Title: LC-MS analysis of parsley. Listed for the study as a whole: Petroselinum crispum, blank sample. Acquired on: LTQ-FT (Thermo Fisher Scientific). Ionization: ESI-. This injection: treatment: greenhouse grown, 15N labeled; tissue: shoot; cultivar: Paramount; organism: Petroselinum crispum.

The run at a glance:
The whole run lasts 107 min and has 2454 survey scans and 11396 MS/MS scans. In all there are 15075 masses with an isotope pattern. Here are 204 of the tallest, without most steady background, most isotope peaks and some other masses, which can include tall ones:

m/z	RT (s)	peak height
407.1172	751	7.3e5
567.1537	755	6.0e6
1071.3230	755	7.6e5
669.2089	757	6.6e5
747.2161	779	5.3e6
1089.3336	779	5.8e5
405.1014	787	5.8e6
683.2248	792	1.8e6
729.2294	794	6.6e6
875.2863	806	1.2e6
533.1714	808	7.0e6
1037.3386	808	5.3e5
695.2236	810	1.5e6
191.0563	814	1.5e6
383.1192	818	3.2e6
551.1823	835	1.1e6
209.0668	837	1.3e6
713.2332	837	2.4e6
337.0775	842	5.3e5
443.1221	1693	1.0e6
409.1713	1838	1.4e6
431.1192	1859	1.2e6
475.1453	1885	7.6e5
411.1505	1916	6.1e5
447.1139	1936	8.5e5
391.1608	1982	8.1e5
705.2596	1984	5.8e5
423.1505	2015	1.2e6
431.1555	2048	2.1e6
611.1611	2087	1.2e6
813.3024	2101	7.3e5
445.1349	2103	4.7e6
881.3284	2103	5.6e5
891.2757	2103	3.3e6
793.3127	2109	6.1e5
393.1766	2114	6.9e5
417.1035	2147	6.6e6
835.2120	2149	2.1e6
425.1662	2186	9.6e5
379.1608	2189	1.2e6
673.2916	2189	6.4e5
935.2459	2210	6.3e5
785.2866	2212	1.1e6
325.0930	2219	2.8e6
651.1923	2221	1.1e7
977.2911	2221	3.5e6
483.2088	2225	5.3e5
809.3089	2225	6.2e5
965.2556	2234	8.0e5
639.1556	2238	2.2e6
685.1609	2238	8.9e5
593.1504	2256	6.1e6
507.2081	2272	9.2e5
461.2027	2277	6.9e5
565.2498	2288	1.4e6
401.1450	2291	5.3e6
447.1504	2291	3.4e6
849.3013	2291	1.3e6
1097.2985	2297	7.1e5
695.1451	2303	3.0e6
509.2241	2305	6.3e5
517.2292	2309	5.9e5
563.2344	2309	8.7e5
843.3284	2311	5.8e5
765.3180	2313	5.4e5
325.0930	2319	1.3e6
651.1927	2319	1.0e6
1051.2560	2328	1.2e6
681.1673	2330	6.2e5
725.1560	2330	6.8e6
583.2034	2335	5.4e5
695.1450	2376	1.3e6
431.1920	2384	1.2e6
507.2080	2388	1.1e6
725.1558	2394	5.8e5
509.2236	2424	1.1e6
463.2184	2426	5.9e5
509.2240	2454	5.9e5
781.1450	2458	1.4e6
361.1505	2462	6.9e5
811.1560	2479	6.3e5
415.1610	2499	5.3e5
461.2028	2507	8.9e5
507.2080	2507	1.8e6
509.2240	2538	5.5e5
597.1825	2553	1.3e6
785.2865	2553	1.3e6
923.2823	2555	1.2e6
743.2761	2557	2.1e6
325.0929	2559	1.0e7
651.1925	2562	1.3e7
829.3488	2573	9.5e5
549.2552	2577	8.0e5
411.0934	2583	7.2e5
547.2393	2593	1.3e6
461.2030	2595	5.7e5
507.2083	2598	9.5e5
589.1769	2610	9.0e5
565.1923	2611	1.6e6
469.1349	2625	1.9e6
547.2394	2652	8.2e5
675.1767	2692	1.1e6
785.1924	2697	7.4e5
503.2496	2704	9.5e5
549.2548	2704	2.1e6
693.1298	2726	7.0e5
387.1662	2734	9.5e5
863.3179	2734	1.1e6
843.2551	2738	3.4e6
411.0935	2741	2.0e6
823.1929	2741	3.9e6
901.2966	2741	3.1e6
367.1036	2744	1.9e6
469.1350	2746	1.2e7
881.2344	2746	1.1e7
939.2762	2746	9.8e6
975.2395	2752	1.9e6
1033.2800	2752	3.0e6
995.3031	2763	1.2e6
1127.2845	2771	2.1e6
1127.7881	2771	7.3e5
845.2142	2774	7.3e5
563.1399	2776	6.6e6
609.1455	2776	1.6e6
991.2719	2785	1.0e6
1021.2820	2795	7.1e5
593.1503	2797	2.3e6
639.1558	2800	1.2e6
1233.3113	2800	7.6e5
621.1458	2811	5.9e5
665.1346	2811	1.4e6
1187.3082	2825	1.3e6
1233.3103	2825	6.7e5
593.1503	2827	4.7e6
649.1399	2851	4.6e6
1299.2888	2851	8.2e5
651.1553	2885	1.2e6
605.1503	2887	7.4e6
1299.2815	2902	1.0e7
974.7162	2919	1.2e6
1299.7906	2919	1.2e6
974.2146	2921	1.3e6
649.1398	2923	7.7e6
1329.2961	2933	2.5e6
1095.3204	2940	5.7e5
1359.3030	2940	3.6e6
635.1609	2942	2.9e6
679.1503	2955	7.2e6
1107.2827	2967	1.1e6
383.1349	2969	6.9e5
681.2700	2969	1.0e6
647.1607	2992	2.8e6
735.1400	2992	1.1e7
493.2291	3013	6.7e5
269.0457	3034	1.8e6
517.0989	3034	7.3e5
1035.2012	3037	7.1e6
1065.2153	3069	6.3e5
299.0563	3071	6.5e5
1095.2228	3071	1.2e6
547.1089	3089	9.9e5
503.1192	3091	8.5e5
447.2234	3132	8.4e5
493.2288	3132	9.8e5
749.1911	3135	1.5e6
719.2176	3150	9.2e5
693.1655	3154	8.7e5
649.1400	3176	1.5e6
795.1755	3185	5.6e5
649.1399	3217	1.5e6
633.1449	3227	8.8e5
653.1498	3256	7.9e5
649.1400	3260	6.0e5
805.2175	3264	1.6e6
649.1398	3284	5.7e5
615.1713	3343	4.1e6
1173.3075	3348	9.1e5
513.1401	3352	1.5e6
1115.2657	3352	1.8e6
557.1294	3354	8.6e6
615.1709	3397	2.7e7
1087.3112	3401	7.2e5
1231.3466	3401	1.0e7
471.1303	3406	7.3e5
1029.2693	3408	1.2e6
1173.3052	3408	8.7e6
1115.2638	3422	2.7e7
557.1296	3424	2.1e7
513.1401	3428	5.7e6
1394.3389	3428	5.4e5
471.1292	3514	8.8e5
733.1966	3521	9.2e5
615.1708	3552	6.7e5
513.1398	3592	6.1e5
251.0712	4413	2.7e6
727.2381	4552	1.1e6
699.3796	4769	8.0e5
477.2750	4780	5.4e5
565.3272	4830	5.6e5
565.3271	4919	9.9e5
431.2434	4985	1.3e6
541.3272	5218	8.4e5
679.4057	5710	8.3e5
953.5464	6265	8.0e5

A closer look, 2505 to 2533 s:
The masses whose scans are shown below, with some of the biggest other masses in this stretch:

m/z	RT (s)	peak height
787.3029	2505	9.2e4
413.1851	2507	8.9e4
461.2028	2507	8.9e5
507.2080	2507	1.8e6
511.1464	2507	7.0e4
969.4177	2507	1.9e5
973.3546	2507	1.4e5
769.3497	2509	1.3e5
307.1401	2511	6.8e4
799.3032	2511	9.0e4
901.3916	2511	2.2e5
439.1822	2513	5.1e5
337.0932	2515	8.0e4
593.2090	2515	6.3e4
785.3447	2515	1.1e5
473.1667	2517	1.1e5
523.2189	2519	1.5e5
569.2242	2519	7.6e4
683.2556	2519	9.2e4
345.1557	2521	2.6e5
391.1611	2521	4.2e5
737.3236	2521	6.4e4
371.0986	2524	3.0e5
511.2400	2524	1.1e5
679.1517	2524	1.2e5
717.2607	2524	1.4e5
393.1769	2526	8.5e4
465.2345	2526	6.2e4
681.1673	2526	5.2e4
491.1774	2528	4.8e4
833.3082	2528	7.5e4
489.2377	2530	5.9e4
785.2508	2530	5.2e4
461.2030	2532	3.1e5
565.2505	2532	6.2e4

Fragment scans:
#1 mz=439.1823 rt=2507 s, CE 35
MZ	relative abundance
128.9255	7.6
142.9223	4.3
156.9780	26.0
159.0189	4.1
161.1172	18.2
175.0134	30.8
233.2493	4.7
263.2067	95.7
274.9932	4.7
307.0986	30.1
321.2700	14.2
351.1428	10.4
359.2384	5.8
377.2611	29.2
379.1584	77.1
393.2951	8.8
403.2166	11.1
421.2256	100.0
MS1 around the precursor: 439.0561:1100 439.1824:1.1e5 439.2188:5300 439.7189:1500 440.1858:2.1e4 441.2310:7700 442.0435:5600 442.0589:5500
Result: Tentative composition C18H31O12-. Much of the strong signal is not assigned to this ion.

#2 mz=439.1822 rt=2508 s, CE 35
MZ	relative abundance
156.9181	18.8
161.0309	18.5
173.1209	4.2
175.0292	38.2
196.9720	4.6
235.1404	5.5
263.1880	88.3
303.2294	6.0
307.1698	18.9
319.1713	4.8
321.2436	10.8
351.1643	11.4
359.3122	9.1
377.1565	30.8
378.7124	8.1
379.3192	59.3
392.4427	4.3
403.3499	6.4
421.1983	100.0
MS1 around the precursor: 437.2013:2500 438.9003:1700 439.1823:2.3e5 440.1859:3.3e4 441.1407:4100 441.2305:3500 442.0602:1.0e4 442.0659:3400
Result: Tentative composition C18H31O12-. This scan alone may not settle the call. Much of the strong signal is not assigned to this ion.

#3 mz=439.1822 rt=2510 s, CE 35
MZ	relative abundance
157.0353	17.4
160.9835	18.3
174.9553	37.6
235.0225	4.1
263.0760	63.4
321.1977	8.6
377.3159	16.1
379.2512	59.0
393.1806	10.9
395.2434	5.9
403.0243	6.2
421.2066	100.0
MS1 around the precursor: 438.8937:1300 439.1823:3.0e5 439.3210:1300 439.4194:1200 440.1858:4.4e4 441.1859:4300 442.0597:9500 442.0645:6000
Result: Tentative composition C18H31O12-. Much of the strong signal is not assigned to this ion.

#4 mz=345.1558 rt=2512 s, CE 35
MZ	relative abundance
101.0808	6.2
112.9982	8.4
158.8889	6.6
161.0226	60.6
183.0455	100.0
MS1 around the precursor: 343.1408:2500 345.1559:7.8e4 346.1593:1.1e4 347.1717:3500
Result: Candidate ion formulas, none certain: C17H21N4O4-, score 0.09.

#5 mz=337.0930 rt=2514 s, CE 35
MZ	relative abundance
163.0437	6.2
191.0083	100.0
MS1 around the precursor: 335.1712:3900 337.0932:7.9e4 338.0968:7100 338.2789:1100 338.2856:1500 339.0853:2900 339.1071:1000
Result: Tentative composition C16H17O8-. This scan alone may not settle the call. Much of the strong signal is not assigned to this ion.

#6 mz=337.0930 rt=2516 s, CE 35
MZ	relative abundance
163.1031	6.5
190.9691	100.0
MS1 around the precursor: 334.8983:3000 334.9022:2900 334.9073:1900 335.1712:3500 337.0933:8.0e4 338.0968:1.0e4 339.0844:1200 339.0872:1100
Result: Tentative composition C16H17O8-. This scan alone may not settle the call. Much of the strong signal is not assigned to this ion.

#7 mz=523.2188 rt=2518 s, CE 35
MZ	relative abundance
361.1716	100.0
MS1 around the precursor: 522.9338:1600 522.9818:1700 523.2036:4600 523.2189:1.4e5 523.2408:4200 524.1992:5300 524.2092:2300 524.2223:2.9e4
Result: Tentative composition C26H35O11-.

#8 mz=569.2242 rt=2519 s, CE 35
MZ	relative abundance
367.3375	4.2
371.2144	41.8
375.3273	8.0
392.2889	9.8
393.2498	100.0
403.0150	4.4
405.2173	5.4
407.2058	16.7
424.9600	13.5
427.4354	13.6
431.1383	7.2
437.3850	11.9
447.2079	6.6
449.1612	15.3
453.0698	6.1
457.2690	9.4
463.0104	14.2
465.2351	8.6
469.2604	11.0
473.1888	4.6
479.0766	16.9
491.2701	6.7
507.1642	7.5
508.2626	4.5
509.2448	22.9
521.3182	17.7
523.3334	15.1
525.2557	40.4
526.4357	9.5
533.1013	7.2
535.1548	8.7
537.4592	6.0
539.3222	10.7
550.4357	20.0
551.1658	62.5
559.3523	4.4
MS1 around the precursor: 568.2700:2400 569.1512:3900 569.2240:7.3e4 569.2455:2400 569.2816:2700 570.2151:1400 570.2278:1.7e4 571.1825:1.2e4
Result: Tentative composition C27H37O13-. This ion alone may not settle the call. Much of the strong signal is not assigned to this ion.

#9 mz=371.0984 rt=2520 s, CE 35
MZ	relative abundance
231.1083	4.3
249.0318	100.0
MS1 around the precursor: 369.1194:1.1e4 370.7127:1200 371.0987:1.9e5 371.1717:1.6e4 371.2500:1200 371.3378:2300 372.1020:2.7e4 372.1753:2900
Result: Candidate ion formulas, none certain: C16H18F2N2O4P-, score 0.37.

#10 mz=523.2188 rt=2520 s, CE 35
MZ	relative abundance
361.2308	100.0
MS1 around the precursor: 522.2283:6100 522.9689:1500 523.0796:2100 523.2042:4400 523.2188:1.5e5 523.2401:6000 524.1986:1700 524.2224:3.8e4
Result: Tentative composition C26H35O11-. This scan alone may not settle the call. Much of the strong signal is not assigned to this ion.

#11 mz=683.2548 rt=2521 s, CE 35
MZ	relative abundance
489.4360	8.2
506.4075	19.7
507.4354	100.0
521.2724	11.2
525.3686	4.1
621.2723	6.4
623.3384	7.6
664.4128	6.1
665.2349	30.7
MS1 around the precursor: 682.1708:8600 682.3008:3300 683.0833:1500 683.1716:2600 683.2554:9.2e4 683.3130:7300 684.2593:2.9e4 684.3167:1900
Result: Tentative composition C32H43O16-. Much of the strong signal is not assigned to this ion.

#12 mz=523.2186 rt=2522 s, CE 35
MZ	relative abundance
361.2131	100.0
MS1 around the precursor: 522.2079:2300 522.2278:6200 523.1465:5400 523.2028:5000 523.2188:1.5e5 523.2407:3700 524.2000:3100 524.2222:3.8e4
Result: Tentative composition C26H35O11-. This scan alone may not settle the call. Much of the strong signal is not assigned to this ion.

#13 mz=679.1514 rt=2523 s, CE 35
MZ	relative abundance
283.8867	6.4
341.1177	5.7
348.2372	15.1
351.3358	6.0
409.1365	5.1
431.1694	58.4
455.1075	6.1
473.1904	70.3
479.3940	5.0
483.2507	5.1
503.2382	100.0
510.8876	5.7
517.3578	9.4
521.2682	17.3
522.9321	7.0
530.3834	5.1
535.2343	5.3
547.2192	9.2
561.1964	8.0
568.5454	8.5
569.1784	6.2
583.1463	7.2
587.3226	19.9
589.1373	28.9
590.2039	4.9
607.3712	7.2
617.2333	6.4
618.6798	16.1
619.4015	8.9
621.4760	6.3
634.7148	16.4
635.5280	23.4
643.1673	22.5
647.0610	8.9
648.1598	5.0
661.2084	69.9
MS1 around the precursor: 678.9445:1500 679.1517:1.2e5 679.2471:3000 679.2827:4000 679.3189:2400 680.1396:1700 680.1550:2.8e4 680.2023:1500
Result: Tentative composition C30H31O18-. This scan alone may not settle the call. Much of the strong signal is not assigned to this ion.

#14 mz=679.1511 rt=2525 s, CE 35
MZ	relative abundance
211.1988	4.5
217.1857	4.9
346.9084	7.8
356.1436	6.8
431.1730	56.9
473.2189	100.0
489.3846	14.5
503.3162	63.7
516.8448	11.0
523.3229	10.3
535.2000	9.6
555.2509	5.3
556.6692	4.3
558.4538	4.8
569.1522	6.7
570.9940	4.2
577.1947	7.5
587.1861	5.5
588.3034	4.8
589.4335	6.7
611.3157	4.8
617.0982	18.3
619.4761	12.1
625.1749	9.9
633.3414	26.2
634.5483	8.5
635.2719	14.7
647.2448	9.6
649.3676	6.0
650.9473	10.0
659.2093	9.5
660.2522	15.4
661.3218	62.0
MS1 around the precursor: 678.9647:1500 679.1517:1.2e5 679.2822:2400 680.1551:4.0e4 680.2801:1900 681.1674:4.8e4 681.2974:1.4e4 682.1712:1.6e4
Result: Tentative composition C30H31O18-. Much of the strong signal is not assigned to this ion.

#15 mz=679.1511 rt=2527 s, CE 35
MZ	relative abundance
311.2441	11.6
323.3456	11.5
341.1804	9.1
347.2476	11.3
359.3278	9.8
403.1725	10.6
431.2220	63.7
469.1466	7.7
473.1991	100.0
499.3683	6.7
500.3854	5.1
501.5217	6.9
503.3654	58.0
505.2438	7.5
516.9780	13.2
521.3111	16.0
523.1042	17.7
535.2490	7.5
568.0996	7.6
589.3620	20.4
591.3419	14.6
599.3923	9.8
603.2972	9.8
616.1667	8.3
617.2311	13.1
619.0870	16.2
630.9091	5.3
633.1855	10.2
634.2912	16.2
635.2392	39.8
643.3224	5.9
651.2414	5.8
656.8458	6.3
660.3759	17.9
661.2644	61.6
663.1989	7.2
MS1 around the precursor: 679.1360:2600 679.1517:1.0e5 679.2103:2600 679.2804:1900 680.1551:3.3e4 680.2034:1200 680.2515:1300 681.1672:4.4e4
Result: Tentative composition C30H31O18-. Much of the strong signal is not assigned to this ion.

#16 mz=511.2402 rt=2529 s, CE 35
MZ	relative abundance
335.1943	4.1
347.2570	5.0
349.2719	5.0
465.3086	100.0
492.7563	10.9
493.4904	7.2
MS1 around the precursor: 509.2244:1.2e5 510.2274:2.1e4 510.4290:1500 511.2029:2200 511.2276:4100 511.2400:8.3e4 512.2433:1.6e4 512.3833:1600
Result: Tentative composition C22H39O13-. This scan alone may not settle the call. Much of the strong signal is not assigned to this ion.

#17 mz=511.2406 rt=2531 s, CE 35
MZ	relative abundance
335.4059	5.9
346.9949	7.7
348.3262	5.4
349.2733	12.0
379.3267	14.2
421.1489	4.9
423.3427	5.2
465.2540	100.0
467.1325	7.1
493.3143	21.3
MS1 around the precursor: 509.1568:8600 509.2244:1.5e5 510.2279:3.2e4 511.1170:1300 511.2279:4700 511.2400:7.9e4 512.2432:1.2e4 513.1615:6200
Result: Tentative composition C22H39O13-. This scan alone may not settle the call. Much of the strong signal is not assigned to this ion.

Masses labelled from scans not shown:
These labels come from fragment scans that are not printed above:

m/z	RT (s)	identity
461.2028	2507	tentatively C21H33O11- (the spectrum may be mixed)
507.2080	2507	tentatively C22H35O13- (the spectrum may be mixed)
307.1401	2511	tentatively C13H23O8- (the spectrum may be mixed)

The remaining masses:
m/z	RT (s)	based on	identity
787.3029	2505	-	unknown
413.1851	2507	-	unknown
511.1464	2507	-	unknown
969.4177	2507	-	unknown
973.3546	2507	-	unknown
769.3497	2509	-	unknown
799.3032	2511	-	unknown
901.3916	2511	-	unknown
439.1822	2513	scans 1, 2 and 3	tentatively C18H31O12- (the spectrum may be mixed)
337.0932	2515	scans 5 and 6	tentatively C16H17O8- (the spectrum may be mixed)
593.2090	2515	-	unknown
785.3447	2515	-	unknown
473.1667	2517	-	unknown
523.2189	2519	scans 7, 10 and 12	tentatively C26H35O11-
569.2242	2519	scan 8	tentatively C27H37O13- (the spectrum may be mixed)
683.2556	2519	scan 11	tentatively C32H43O16- (the spectrum may be mixed)
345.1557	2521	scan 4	unknown
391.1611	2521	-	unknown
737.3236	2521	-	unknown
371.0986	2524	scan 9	unknown
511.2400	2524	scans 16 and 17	tentatively C22H39O13- (the spectrum may be mixed)
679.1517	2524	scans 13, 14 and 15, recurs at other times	tentatively C30H31O18- (the spectrum may be mixed) (perhaps background, or a peak's tail)
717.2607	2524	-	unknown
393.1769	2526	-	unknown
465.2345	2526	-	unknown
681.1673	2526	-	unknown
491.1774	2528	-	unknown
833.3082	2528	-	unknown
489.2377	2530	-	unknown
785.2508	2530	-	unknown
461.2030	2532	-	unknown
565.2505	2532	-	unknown